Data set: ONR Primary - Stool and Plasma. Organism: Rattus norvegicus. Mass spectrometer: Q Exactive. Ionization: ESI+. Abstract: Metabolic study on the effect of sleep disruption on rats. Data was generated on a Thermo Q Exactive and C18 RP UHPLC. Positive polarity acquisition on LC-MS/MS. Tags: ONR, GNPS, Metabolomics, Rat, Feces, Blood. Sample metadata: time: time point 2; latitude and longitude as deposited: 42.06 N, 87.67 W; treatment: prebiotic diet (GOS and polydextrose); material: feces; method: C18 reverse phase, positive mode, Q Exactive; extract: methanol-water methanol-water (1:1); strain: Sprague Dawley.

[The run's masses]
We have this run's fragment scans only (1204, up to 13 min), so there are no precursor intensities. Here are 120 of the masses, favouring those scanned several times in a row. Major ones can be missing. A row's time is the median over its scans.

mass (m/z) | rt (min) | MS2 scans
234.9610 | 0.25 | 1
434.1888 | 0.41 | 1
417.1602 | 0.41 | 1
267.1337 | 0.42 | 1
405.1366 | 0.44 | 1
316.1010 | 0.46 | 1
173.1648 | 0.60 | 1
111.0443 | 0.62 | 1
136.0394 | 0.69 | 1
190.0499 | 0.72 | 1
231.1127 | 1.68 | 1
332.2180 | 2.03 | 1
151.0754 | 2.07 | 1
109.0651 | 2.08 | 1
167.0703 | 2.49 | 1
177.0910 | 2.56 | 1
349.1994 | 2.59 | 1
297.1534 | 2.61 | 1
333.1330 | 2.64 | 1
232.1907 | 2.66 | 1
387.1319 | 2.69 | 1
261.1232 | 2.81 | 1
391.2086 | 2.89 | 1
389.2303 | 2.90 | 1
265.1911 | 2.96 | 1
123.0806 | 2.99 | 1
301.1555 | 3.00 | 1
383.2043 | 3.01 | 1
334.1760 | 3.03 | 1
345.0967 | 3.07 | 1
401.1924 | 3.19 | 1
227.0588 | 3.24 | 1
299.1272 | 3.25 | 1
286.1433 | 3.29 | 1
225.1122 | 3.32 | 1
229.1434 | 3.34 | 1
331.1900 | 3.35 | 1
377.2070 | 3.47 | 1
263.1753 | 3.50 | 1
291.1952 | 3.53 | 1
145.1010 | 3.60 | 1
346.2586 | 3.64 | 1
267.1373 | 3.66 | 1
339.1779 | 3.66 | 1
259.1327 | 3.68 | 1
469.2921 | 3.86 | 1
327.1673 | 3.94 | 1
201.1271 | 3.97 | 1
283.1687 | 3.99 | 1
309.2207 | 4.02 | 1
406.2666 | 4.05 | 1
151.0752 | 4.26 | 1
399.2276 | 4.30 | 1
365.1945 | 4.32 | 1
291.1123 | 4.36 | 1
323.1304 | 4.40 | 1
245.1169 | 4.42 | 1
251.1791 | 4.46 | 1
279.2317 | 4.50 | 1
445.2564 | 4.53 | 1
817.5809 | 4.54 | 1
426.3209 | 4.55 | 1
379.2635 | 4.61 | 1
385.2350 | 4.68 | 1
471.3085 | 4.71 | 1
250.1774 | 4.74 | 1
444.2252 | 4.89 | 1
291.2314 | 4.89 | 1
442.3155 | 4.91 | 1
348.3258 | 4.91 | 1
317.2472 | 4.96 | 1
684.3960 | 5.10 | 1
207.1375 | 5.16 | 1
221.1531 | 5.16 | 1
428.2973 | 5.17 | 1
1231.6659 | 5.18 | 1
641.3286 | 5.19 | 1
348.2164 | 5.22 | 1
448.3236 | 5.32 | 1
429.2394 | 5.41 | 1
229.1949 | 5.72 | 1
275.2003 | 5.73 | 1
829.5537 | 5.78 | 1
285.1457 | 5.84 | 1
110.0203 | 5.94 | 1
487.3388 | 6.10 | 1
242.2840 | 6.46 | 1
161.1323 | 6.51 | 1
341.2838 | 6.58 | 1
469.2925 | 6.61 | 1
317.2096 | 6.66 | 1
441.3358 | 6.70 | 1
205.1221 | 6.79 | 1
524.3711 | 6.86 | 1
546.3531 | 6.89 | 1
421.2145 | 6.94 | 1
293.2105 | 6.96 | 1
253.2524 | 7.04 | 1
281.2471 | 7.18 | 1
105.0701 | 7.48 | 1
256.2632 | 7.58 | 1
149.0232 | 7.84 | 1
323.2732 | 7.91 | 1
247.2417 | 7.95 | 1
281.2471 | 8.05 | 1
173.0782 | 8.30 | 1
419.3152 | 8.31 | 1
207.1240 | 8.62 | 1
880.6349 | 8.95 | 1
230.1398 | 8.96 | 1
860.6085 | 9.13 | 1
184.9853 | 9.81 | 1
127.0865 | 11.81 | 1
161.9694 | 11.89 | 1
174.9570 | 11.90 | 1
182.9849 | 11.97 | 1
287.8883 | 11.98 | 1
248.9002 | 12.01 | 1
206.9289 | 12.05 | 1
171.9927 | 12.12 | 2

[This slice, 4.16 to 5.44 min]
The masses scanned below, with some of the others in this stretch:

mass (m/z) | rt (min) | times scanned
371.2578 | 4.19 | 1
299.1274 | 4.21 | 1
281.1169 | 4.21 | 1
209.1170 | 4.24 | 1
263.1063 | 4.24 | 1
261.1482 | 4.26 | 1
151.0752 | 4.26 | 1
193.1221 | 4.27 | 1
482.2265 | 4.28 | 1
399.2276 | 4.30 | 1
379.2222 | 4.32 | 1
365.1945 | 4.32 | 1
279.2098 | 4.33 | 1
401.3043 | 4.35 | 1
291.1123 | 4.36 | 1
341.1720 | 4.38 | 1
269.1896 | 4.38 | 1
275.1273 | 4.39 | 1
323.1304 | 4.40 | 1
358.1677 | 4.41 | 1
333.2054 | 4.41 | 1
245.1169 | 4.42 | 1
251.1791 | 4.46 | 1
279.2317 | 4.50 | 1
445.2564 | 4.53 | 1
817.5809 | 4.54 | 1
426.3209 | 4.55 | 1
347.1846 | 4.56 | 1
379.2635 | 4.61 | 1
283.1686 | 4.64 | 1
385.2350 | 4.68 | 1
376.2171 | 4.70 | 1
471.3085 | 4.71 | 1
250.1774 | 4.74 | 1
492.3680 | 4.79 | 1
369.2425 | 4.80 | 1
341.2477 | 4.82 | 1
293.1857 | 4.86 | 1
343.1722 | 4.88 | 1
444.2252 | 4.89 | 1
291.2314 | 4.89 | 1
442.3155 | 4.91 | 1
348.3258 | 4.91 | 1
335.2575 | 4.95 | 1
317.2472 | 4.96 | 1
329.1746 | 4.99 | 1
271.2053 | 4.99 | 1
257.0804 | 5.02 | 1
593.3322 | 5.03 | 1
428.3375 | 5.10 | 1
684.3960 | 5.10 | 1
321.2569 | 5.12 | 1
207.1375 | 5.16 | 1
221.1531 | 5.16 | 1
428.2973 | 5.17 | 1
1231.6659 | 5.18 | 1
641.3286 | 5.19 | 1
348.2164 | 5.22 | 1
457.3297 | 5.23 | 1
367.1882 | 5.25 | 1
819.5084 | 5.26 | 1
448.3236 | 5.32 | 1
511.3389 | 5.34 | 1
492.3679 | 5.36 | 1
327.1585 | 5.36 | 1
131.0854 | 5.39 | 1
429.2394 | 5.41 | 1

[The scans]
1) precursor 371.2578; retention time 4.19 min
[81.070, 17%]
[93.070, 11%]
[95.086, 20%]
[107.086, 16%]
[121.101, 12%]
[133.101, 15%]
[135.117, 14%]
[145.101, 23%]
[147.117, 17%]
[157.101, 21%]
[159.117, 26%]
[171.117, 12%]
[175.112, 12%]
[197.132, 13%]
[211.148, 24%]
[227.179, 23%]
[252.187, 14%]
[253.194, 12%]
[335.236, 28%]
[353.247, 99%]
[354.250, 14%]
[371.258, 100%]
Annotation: Ion formula C24H35O3+; adduct and structure open. Estimated probability 1.00. Class: Steroids and steroid derivatives.
Assigned peaks:
- m/z 371.258 C24H35O3+ (precursor)
- m/z 353.247 C24H33O2+ (loss of H2O)
- m/z 335.236 C24H31O+ (loss of 2 H2O)
- m/z 252.187 C19H24+•
- m/z 227.179 C17H23+
- m/z 211.148 C16H19+
- m/z 197.132 C15H17+
- m/z 175.112 C12H15O+
- m/z 171.117 C13H15+
- m/z 159.117 C12H15+
- m/z 157.101 C12H13+
- m/z 147.117 C11H15+
- m/z 145.101 C11H13+
- m/z 135.117 C10H15+
- m/z 133.101 C10H13+
- m/z 121.101 C9H13+
- m/z 107.086 C8H11+
- m/z 95.086 C7H11+
- m/z 93.070 C7H9+
- m/z 81.070 C6H9+

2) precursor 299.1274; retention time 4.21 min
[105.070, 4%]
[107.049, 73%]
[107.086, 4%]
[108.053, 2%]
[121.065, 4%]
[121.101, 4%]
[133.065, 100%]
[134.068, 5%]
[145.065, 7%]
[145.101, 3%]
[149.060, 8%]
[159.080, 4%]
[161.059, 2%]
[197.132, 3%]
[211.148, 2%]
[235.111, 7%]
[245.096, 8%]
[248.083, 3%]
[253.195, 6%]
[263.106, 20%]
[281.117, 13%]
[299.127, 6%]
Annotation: [M+H]+, C18H18O4, O=C1OCC(Cc2cccc(O)c2)C1Cc1cccc(O)c1, Enterolactone [level 2]. Class: Furanoid lignans.
Assigned peaks:
- m/z 299.127 C18H19O4+ (precursor)
- m/z 281.117 C18H17O3+ (loss of H2O)
- m/z 263.106 C18H15O2+ (loss of 2 H2O)
- m/z 245.096 C18H13O+ (loss of 3 H2O)
- m/z 235.111 C17H15O+ (loss of CH2O2 + H2O)
- m/z 161.059 C10H9O2+
- m/z 159.080 C11H11O+
- m/z 149.060 C9H9O2+
- m/z 145.065 C10H9O+
- m/z 133.065 C9H9O+
- m/z 121.065 C8H9O+
- m/z 107.049 C7H7O+ (piece *Cc1cccc(O)c1)
- m/z 105.070 C8H9+

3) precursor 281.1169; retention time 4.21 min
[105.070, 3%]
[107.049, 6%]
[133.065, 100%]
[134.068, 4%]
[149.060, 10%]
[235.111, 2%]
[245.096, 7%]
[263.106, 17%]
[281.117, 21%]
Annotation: Elutes with scan 2, and together they fit one molecule, C18H18O4, as [M+H]+ there and [M+H-H2O]+ here. The ion is then C18H17O3+.
Assigned peaks:
- m/z 281.117 C18H17O3+ (precursor)
- m/z 263.106 C18H15O2+ (loss of H2O)
- m/z 245.096 C18H13O+ (loss of 2 H2O)
- m/z 149.060 C9H9O2+
- m/z 133.065 C9H9O+
- m/z 107.049 C7H7O+

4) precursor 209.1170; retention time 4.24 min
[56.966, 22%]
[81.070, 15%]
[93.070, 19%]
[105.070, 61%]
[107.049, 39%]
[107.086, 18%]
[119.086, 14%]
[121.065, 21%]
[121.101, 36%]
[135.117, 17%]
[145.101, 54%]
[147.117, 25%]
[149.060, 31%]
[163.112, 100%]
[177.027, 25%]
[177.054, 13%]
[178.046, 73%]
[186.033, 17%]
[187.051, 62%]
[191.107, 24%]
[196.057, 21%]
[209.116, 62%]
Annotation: Losses from the precursor: H2O to 191.107, CH2O2 to 163.112, CH2O2 + H2O to 145.101, C2H2O3 to 135.117. Small ions: 163.112 C11H15O+, 147.117 C11H15+, 145.101 C11H13+, 135.117 C10H15+, 121.101 C9H13+, 121.065 C8H9O+, 119.086 C9H11+, 107.086 C8H11+, 107.049 C7H7O+, 105.070 C8H9+, 93.070 C7H9+, 81.070 C6H9+. No confident formula. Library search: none.

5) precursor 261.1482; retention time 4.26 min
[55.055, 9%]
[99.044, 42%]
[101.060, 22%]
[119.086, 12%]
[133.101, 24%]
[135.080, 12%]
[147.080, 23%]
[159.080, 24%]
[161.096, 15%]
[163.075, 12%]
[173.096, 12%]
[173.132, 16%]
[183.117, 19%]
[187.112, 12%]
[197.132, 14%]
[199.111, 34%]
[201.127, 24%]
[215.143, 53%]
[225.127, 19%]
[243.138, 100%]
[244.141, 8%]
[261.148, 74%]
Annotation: C16H21O3+; most likely C16H20O3 as [M+H]+. No structure assigned. Estimated probability 0.81.
Assigned peaks:
- m/z 261.148 C16H21O3+ (precursor)
- m/z 243.138 C16H19O2+ (loss of H2O)
- m/z 225.127 C16H17O+ (loss of 2 H2O)
- m/z 215.143 C15H19O+ (loss of CH2O2)
- m/z 201.127 C14H17O+ (loss of C2H4O2)
- m/z 199.111 C14H15O+ (loss of C2H6O2)
- m/z 197.132 C15H17+ (loss of CH2O2 + H2O)
- m/z 187.112 C13H15O+ (loss of C3H6O2)
- m/z 183.117 C14H15+ (loss of C2H6O3)
- m/z 173.132 C13H17+ (loss of C3H4O3)
- m/z 173.096 C12H13O+ (loss of C4H8O2)
- m/z 163.075 C10H11O2+ (loss of C6H10O)
- m/z 161.096 C11H13O+
- m/z 159.080 C11H11O+
- m/z 147.080 C10H11O+
- m/z 135.080 C9H11O+
- m/z 133.101 C10H13+
- m/z 119.086 C9H11+
- m/z 101.060 C5H9O2+
- m/z 99.044 C5H7O2+
- m/z 55.055 C4H7+
Structure candidates, most likely first:
- CC(O)C=CC1C=CC(=O)C1=CCCCCCC(=O)O as [M+H-H2O]+: 0.05
- CC=CCC1C=CC(=O)C1=CCC1CCCC(=O)O1 as [M+H]+: 0.05
- none of these: 0.90

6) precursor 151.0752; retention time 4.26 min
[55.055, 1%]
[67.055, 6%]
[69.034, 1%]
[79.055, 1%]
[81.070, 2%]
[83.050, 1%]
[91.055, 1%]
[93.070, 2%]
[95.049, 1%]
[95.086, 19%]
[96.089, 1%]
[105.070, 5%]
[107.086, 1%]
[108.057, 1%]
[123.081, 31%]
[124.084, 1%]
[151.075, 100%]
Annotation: C9H11O2+; most likely C9H10O2 as [M+H]+. No structure assigned. Estimated probability 0.72.
Assigned peaks:
- m/z 151.075 C9H11O2+ (precursor)
- m/z 123.081 C8H11O+ (loss of CO)
- m/z 105.070 C8H9+ (loss of CH2O2)
- m/z 95.086 C7H11+ (loss of C2O2)
- m/z 93.070 C7H9+ (loss of C2H2O2)
- m/z 81.070 C6H9+ (loss of C3H2O2)
- m/z 69.034 C4H5O+ (loss of C5H6O)
- m/z 67.055 C5H7+ (loss of C4H4O2)
Structure candidates for C9H10O2 [M+H]+, most likely first:
- 2-Ethyl-4-(2-furanyl)-2-propenal, CCC(C=O)=Cc1ccco1: 0.12
- 2-methyl-3-(3-methylfuran-2-yl)prop-2-enal, CC(C=O)=Cc1occc1C: 0.06
- none of these: 0.82

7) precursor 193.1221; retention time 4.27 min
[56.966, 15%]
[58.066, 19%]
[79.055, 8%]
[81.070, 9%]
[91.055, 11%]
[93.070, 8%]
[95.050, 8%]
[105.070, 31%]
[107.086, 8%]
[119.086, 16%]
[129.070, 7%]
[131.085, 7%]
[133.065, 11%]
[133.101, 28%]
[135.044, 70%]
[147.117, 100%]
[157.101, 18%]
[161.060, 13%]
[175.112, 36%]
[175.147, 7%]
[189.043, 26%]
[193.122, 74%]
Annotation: Ion formula C12H17O2+; adduct and structure open. Estimated probability 1.00.
Assigned peaks:
- m/z 193.122 C12H17O2+ (precursor)
- m/z 175.112 C12H15O+ (loss of H2O)
- m/z 157.101 C12H13+ (loss of 2 H2O)
- m/z 147.117 C11H15+ (loss of CH2O2)
- m/z 135.044 C8H7O2+ (loss of C4H10)
- m/z 133.101 C10H13+ (loss of C2H4O2)
- m/z 133.065 C9H9O+ (loss of C3H8O)
- m/z 131.085 C10H11+ (loss of C2H6O2)
- m/z 129.070 C10H9+
- m/z 119.086 C9H11+ (loss of C3H6O2)
- m/z 107.086 C8H11+ (loss of C4H6O2)
- m/z 105.070 C8H9+ (loss of C4H8O2)
- m/z 95.050 C6H7O+ (loss of C6H10O)
- m/z 93.070 C7H9+
- m/z 91.055 C7H7+
- m/z 81.070 C6H9+
- m/z 79.055 C6H7+

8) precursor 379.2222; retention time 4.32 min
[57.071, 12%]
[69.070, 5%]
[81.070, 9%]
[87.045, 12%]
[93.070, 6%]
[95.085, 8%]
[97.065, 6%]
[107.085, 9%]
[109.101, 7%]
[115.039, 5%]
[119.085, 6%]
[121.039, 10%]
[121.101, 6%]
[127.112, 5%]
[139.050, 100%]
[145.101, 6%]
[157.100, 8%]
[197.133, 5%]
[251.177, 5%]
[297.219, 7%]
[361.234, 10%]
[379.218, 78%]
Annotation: Small ions: 139.050 C6H7N2O2+, 121.101 C9H13+, 119.085 C9H11+, 115.039 C5H7O3+, 109.101 C8H13+, 107.085 C8H11+, 97.065 C6H9O+, 95.085 C7H11+, 93.070 C7H9+, 87.045 C4H7O2+, 81.070 C6H9+. Candidate ion formulas, none certain: C20H31N2O5+, score 0.31. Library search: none.

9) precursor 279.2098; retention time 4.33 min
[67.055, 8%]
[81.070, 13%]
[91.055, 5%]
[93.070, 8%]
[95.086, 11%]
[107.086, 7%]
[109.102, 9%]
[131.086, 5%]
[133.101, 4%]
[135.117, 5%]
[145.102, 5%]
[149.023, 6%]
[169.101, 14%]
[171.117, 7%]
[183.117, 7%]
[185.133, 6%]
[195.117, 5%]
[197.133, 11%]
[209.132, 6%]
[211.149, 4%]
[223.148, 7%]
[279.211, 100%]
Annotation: Best ion formula, uncertain: C21H27+. This scan alone may not settle the call. Estimated probability 0.59.
Assigned peaks:
- m/z 279.211 C21H27+ (precursor)
- m/z 223.148 C17H19+ (loss of C4H8)
- m/z 211.149 C16H19+ (loss of C5H8)
- m/z 209.132 C16H17+ (loss of C5H10)
- m/z 197.133 C15H17+ (loss of C6H10)
- m/z 195.117 C15H15+ (loss of C6H12)
- m/z 185.133 C14H17+ (loss of C7H10)
- m/z 183.117 C14H15+ (loss of C7H12)
- m/z 171.117 C13H15+
- m/z 169.101 C13H13+
- m/z 145.102 C11H13+
- m/z 135.117 C10H15+
- m/z 133.101 C10H13+
- m/z 131.086 C10H11+
- m/z 109.102 C8H13+
- m/z 107.086 C8H11+
- m/z 95.086 C7H11+
- m/z 93.070 C7H9+
- m/z 91.055 C7H7+
- m/z 81.070 C6H9+
- m/z 67.055 C5H7+

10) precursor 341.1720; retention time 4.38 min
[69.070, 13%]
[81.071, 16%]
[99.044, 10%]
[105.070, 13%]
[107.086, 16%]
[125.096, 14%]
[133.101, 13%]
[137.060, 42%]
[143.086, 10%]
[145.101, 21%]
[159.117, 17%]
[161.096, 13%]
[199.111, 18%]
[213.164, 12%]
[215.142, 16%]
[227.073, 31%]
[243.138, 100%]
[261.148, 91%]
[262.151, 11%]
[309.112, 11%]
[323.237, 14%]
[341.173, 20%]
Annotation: Best ion formula, uncertain: C19H26NaO4+. Estimated probability 0.69.
Assigned peaks:
- m/z 341.173 C19H26NaO4+ (precursor)
- m/z 243.138 C16H19O2+ (loss of C3H7NaO2)
- m/z 215.142 C15H19O+
- m/z 213.164 C16H21+
- m/z 199.111 C14H15O+
- m/z 161.096 C11H13O+
- m/z 159.117 C12H15+
- m/z 145.101 C11H13+
- m/z 143.086 C11H11+
- m/z 137.060 C8H9O2+
- m/z 133.101 C10H13+
- m/z 125.096 C8H13O+
- m/z 107.086 C8H11+
- m/z 105.070 C8H9+
- m/z 99.044 C5H7O2+
- m/z 81.071 C6H9+
- m/z 69.070 C5H9+

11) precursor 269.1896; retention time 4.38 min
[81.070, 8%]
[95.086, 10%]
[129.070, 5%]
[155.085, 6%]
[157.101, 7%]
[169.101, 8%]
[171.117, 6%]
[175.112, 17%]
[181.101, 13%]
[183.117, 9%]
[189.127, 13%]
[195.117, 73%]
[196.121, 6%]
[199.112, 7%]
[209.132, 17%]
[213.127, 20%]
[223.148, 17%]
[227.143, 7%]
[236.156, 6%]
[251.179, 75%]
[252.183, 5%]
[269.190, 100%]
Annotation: Ion formula C19H25O+; adduct and structure open. Estimated probability 1.00.
Assigned peaks:
- m/z 269.190 C19H25O+ (precursor)
- m/z 251.179 C19H23+ (loss of H2O)
- m/z 227.143 C16H19O+ (loss of C3H6)
- m/z 223.148 C17H19+ (loss of C2H6O)
- m/z 213.127 C15H17O+ (loss of C4H8)
- m/z 209.132 C16H17+ (loss of C3H8O)
- m/z 199.112 C14H15O+ (loss of C5H10)
- m/z 195.117 C15H15+ (loss of C4H10O)
- m/z 189.127 C13H17O+ (loss of C6H8)
- m/z 183.117 C14H15+ (loss of C5H10O)
- m/z 181.101 C14H13+ (loss of C5H12O)
- m/z 175.112 C12H15O+ (loss of C7H10)
- m/z 171.117 C13H15+ (loss of C6H10O)
- m/z 169.101 C13H13+
- m/z 157.101 C12H13+
- m/z 155.085 C12H11+
- m/z 129.070 C10H9+
- m/z 95.086 C7H11+
- m/z 81.070 C6H9+

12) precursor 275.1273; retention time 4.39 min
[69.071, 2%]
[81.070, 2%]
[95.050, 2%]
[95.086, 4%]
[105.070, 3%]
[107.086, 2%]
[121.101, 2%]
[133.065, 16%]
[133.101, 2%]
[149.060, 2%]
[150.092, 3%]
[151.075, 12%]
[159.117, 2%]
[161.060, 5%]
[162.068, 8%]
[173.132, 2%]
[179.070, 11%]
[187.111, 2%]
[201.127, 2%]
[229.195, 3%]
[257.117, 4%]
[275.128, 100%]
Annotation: Ion formula C16H19O4+; adduct and structure open. Estimated probability 1.00.
Assigned peaks:
- m/z 275.128 C16H19O4+ (precursor)
- m/z 257.117 C16H17O3+ (loss of H2O)
- m/z 201.127 C14H17O+ (loss of C2H2O3)
- m/z 187.111 C13H15O+ (loss of C3H4O3)
- m/z 179.070 C10H11O3+ (loss of C6H8O)
- m/z 173.132 C13H17+
- m/z 162.068 C10H10O2+•
- m/z 161.060 C10H9O2+
- m/z 159.117 C12H15+
- m/z 151.075 C9H11O2+
- m/z 149.060 C9H9O2+
- m/z 133.101 C10H13+
- m/z 133.065 C9H9O+
- m/z 121.101 C9H13+
- m/z 107.086 C8H11+
- m/z 105.070 C8H9+
- m/z 95.086 C7H11+
- m/z 95.050 C6H7O+
- m/z 81.070 C6H9+
- m/z 69.071 C5H9+

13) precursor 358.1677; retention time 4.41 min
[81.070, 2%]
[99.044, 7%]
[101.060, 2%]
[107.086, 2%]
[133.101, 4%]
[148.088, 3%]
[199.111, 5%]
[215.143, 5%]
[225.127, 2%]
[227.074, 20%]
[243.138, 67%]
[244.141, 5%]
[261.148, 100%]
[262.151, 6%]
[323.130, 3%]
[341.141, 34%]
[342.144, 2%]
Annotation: Ion formula C17H28NO5S+; adduct and structure open. Estimated probability 0.97.
Assigned peaks:
- m/z 341.141 C17H25O5S+ (loss of NH3)
- m/z 261.148 C16H21O3+
- m/z 243.138 C16H19O2+
- m/z 227.074 C11H15O3S+
- m/z 215.143 C15H19O+
- m/z 199.111 C14H15O+
- m/z 99.044 C5H7O2+

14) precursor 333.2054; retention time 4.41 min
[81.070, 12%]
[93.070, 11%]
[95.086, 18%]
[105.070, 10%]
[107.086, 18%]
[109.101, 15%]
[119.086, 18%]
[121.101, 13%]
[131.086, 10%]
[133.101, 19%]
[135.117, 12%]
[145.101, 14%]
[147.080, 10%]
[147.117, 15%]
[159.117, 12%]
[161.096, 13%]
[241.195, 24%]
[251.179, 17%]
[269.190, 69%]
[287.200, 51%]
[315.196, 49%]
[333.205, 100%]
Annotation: C20H29O4+; most likely C20H28O4 as [M+H]+. No structure assigned. Estimated probability 0.93.
Assigned peaks:
- m/z 333.205 C20H29O4+ (precursor)
- m/z 315.196 C20H27O3+ (loss of H2O)
- m/z 287.200 C19H27O2+ (loss of CH2O2)
- m/z 269.190 C19H25O+ (loss of CH2O2 + H2O)
- m/z 251.179 C19H23+
- m/z 241.195 C18H25+ (loss of C2H4O4)
- m/z 161.096 C11H13O+
- m/z 159.117 C12H15+
- m/z 147.117 C11H15+
- m/z 147.080 C10H11O+
- m/z 145.101 C11H13+
- m/z 135.117 C10H15+
- m/z 133.101 C10H13+
- m/z 131.086 C10H11+
- m/z 121.101 C9H13+
- m/z 119.086 C9H11+
- m/z 109.101 C8H13+
- m/z 107.086 C8H11+
- m/z 105.070 C8H9+
- m/z 95.086 C7H11+
- m/z 93.070 C7H9+
- m/z 81.070 C6H9+

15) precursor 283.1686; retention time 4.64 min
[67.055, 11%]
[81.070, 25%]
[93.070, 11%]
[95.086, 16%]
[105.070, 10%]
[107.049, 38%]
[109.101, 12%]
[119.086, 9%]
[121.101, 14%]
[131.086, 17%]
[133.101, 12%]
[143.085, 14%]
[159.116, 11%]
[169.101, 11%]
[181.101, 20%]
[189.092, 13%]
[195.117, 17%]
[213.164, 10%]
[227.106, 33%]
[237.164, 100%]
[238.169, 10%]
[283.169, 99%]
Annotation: Best ion formula, uncertain: C19H23O2+. This scan alone may not settle the call. Estimated probability 0.87.
Assigned peaks:
- m/z 283.169 C19H23O2+ (precursor)
- m/z 237.164 C18H21+ (loss of CH2O2)
- m/z 227.106 C15H15O2+ (loss of C4H8)
- m/z 213.164 C16H21+ (loss of C3H2O2)
- m/z 195.117 C15H15+ (loss of C4H8O2)
- m/z 189.092 C12H13O2+ (loss of C7H10)
- m/z 181.101 C14H13+
- m/z 169.101 C13H13+
- m/z 159.116 C12H15+
- m/z 143.085 C11H11+
- m/z 133.101 C10H13+
- m/z 131.086 C10H11+
- m/z 121.101 C9H13+
- m/z 119.086 C9H11+
- m/z 109.101 C8H13+
- m/z 107.049 C7H7O+
- m/z 105.070 C8H9+
- m/z 95.086 C7H11+
- m/z 93.070 C7H9+
- m/z 81.070 C6H9+
- m/z 67.055 C5H7+

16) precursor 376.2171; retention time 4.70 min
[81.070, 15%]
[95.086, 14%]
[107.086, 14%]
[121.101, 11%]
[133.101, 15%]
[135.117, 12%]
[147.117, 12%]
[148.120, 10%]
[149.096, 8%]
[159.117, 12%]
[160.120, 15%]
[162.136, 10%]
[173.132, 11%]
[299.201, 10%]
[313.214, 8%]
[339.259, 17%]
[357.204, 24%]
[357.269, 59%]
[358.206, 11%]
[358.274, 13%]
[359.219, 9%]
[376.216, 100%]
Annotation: Small ions: 173.132 C13H17+, 159.117 C12H15+, 149.096 C10H13O+, 147.117 C11H15+, 135.117 C10H15+, 133.101 C10H13+, 121.101 C9H13+, 107.086 C8H11+, 95.086 C7H11+, 81.070 C6H9+. No confident formula. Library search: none.

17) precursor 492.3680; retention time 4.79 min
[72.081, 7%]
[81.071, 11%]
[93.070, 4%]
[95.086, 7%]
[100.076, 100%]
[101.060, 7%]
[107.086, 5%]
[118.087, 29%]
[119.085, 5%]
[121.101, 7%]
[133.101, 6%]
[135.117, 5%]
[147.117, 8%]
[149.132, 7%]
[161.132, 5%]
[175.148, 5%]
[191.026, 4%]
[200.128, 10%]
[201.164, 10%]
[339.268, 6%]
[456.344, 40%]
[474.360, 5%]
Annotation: [M+H]+ of C29H49NO5; probably Val-DCA, CC(C)C(NC(=O)CCC(C)C1CCC2C3CCC4CC(O)CCC4(C)C3CC(O)C12C)C(=O)O or a near isomer. Estimated probability 0.70. Class: Steroids and steroid derivatives.
Assigned peaks:
- m/z 474.360 C29H48NO4+ (loss of H2O)
- m/z 201.164 C15H21+
- m/z 200.128 C10H18NO3+
- m/z 175.148 C13H19+
- m/z 161.132 C12H17+
- m/z 149.132 C11H17+
- m/z 147.117 C11H15+
- m/z 135.117 C10H15+
- m/z 133.101 C10H13+
- m/z 121.101 C9H13+
- m/z 119.085 C9H11+
- m/z 118.087 C5H12NO2+
- m/z 107.086 C8H11+
- m/z 101.060 C5H9O2+
- m/z 100.076 C5H10NO+
- m/z 95.086 C7H11+
- m/z 93.070 C7H9+
- m/z 81.071 C6H9+
- m/z 72.081 C4H10N+

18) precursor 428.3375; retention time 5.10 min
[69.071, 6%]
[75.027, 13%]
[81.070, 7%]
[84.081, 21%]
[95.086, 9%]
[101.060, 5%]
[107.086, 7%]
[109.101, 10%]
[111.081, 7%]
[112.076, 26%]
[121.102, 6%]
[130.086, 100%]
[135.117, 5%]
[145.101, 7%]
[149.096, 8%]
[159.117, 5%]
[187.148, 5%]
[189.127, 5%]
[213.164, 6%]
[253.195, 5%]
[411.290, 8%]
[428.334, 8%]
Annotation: Candidate ion formulas, none certain: C24H46NO5+, score 0.64. Under C24H46NO5+: assigned product ions: 213.164 C16H21+, 189.127 C13H17O+, 187.148 C14H19+, 159.117 C12H15+, 149.096 C10H13O+, 145.101 C11H13+, 135.117 C10H15+, 130.086 C6H12NO2+, 121.102 C9H13+, 112.076 C6H10NO+, 111.081 C7H11O+, 109.101 C8H13+, 107.086 C8H11+, 101.060 C5H9O2+, 95.086 C7H11+, 84.081 C5H10N+, 81.070 C6H9+, 69.071 C5H9+. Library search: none.

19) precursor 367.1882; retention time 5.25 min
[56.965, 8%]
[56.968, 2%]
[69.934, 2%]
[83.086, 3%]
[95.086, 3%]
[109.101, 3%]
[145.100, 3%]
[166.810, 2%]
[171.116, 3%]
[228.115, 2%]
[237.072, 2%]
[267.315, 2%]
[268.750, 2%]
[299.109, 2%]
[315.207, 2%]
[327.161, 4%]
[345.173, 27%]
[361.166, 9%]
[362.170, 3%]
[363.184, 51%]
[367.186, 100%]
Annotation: Small ions: 109.101 C8H13+, 95.086 C7H11+, 83.086 C6H11+. No confident formula. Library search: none.

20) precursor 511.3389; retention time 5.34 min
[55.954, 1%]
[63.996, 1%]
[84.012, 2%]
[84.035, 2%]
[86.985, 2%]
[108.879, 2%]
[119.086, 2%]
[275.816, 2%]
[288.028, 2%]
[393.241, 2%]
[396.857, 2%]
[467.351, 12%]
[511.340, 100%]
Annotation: C30H48NaO5+; most likely C30H48O5 as [M+Na]+. No structure assigned. Estimated probability 0.82. Class: Prenol lipids.
Assigned peaks:
- m/z 511.340 C30H48NaO5+ (precursor)
- m/z 467.351 C29H48NaO3+ (loss of CO2)
- m/z 393.241 C24H34NaO3+
- m/z 119.086 C9H11+
- m/z 86.985 C4NaO+

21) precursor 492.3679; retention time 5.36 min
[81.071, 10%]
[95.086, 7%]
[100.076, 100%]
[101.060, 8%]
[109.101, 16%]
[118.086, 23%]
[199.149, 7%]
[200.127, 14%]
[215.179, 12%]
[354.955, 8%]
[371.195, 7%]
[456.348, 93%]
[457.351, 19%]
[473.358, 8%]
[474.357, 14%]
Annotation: [M+H]+ of C29H49NO5; probably Val-DCA, CC(C)C(NC(=O)CCC(C)C1CCC2C3CCC4CC(O)CCC4(C)C3CC(O)C12C)C(=O)O or a near isomer. Estimated probability 0.70. Class: Steroids and steroid derivatives.
Assigned peaks:
- m/z 474.357 C29H48NO4+ (loss of H2O)
- m/z 456.348 C29H46NO3+ (loss of 2 H2O)
- m/z 215.179 C16H23+
- m/z 199.149 C15H19+
- m/z 118.086 C5H12NO2+
- m/z 109.101 C8H13+
- m/z 101.060 C5H9O2+
- m/z 100.076 C5H10NO+
- m/z 95.086 C7H11+
- m/z 81.071 C6H9+

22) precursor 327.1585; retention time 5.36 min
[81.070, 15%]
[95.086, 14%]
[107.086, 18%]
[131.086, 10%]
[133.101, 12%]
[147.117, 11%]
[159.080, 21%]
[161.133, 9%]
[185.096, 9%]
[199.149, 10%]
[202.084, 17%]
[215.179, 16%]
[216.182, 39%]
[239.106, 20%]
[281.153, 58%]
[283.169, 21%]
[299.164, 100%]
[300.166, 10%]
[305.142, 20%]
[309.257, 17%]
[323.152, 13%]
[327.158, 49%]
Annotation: Best ion formula, uncertain: C20H23O4+. Estimated probability 0.54.
Assigned peaks:
- m/z 327.158 C20H23O4+ (precursor)
- m/z 299.164 C19H23O3+ (loss of CO)
- m/z 283.169 C19H23O2+ (loss of CO2)
- m/z 281.153 C19H21O2+ (loss of CH2O2)
- m/z 239.106 C16H15O2+ (loss of C4H8O2)
- m/z 199.149 C15H19+
- m/z 185.096 C13H13O+
- m/z 161.133 C12H17+
- m/z 159.080 C11H11O+
- m/z 147.117 C11H15+
- m/z 133.101 C10H13+
- m/z 131.086 C10H11+
- m/z 107.086 C8H11+
- m/z 95.086 C7H11+
- m/z 81.070 C6H9+

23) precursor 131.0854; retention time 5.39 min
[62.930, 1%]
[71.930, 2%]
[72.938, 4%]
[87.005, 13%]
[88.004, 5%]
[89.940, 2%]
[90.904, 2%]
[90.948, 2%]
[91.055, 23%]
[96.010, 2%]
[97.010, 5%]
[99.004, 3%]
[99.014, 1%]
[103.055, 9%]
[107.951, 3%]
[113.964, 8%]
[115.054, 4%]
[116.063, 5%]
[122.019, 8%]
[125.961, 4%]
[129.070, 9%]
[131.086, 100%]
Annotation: Ion formula C10H11+; adduct and structure open.

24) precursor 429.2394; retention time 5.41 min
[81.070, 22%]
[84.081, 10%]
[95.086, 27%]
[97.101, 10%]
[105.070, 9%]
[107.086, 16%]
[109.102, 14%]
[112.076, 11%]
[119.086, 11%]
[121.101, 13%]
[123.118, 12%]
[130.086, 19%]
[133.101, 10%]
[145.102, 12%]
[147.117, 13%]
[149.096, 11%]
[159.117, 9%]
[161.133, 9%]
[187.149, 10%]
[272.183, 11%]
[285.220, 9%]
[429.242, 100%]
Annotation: Small ions: 161.133 C12H17+, 159.117 C12H15+, 149.096 C10H13O+, 147.117 C11H15+, 145.102 C11H13+, 133.101 C10H13+, 130.086 C6H12NO2+, 121.101 C9H13+, 119.086 C9H11+, 112.076 C6H10NO+, 109.102 C8H13+, 107.086 C8H11+, 105.070 C8H9+, 97.101 C7H13+, 95.086 C7H11+, 81.070 C6H9+. No confident formula. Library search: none.

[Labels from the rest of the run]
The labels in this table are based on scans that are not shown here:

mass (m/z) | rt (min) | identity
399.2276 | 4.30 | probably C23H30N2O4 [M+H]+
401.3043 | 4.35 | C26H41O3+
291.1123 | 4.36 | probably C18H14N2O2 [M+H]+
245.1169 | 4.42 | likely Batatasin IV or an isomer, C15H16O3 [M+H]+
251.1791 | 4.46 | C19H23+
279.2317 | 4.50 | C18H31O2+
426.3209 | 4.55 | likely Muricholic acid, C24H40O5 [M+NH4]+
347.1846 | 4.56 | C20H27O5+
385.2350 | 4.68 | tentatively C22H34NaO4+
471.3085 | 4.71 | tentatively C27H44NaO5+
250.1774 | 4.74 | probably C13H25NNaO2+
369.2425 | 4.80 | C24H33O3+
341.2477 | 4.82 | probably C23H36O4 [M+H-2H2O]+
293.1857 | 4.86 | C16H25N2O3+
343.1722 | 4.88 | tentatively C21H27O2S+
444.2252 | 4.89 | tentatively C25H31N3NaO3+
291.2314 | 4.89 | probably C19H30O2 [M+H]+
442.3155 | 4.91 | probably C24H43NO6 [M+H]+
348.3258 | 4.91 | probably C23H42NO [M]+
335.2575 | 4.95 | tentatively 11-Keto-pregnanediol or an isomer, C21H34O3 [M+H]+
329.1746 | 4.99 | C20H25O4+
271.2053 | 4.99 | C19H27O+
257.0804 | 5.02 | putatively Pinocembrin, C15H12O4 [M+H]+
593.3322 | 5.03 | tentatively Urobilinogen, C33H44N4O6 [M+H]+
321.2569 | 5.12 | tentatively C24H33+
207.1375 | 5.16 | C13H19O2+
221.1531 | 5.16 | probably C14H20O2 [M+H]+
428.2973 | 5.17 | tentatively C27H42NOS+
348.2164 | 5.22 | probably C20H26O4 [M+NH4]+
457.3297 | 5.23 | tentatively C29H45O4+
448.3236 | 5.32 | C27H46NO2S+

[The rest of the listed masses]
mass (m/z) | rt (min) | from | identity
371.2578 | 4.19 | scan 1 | C24H35O3+
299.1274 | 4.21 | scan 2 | putatively Enterolactone, C18H18O4 [M+H]+
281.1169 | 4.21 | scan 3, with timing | probably [M+H-H2O]+ of the molecule that gives 299.1274 (putatively Enterolactone)
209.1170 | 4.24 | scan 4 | unknown
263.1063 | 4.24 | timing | probably [M+H-2H2O]+ of the molecule that gives 299.1274 (putatively Enterolactone)
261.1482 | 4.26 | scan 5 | probably C16H20O3 [M+H]+
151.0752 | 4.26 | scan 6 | probably C9H10O2 [M+H]+
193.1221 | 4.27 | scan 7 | C12H17O2+
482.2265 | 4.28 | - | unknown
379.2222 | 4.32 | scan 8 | unknown
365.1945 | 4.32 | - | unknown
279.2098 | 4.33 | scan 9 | tentatively C21H27+
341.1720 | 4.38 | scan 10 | tentatively C19H26NaO4+
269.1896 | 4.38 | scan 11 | C19H25O+
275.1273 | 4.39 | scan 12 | C16H19O4+
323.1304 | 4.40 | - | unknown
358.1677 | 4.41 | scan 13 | C17H28NO5S+
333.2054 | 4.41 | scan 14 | probably C20H28O4 [M+H]+
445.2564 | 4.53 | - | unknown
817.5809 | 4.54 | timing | probably [2M+H]+ of the molecule that gives 426.3209 (likely Muricholic acid)
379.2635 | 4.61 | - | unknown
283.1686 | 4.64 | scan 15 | tentatively C19H23O2+
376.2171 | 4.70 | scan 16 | unknown
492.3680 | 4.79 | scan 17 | likely Val-DCA or an isomer, C29H49NO5 [M+H]+
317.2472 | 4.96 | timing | probably [M+H-H2O]+ of the molecule that gives 335.2575 (tentatively 11-Keto-pregnanediol or an isomer)
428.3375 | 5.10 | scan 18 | unknown
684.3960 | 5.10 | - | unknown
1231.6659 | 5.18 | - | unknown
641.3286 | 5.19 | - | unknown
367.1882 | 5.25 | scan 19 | unknown
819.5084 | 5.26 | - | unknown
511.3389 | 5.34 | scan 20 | probably C30H48O5 [M+Na]+
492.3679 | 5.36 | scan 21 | likely Val-DCA or an isomer, C29H49NO5 [M+H]+
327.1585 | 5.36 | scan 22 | tentatively C20H23O4+
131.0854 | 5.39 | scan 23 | probably C10H11+
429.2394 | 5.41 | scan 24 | unknown

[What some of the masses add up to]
- At 4.21 min, 3 masses probably come from one molecule, putatively Enterolactone (C18H18O4): 299.1274 [M+H]+, 281.1169 [M+H-H2O]+ and 263.1063 [M+H-2H2O]+.
- At 4.55 min, 2 masses probably come from one molecule, likely Muricholic acid (C24H40O5): 426.3209 [M+NH4]+ and 817.5809 [2M+H]+.
- At 4.95 min, 2 masses probably come from one molecule, tentatively 11-Keto-pregnanediol or an isomer (C21H34O3): 335.2575 [M+H]+ and 317.2472 [M+H-H2O]+.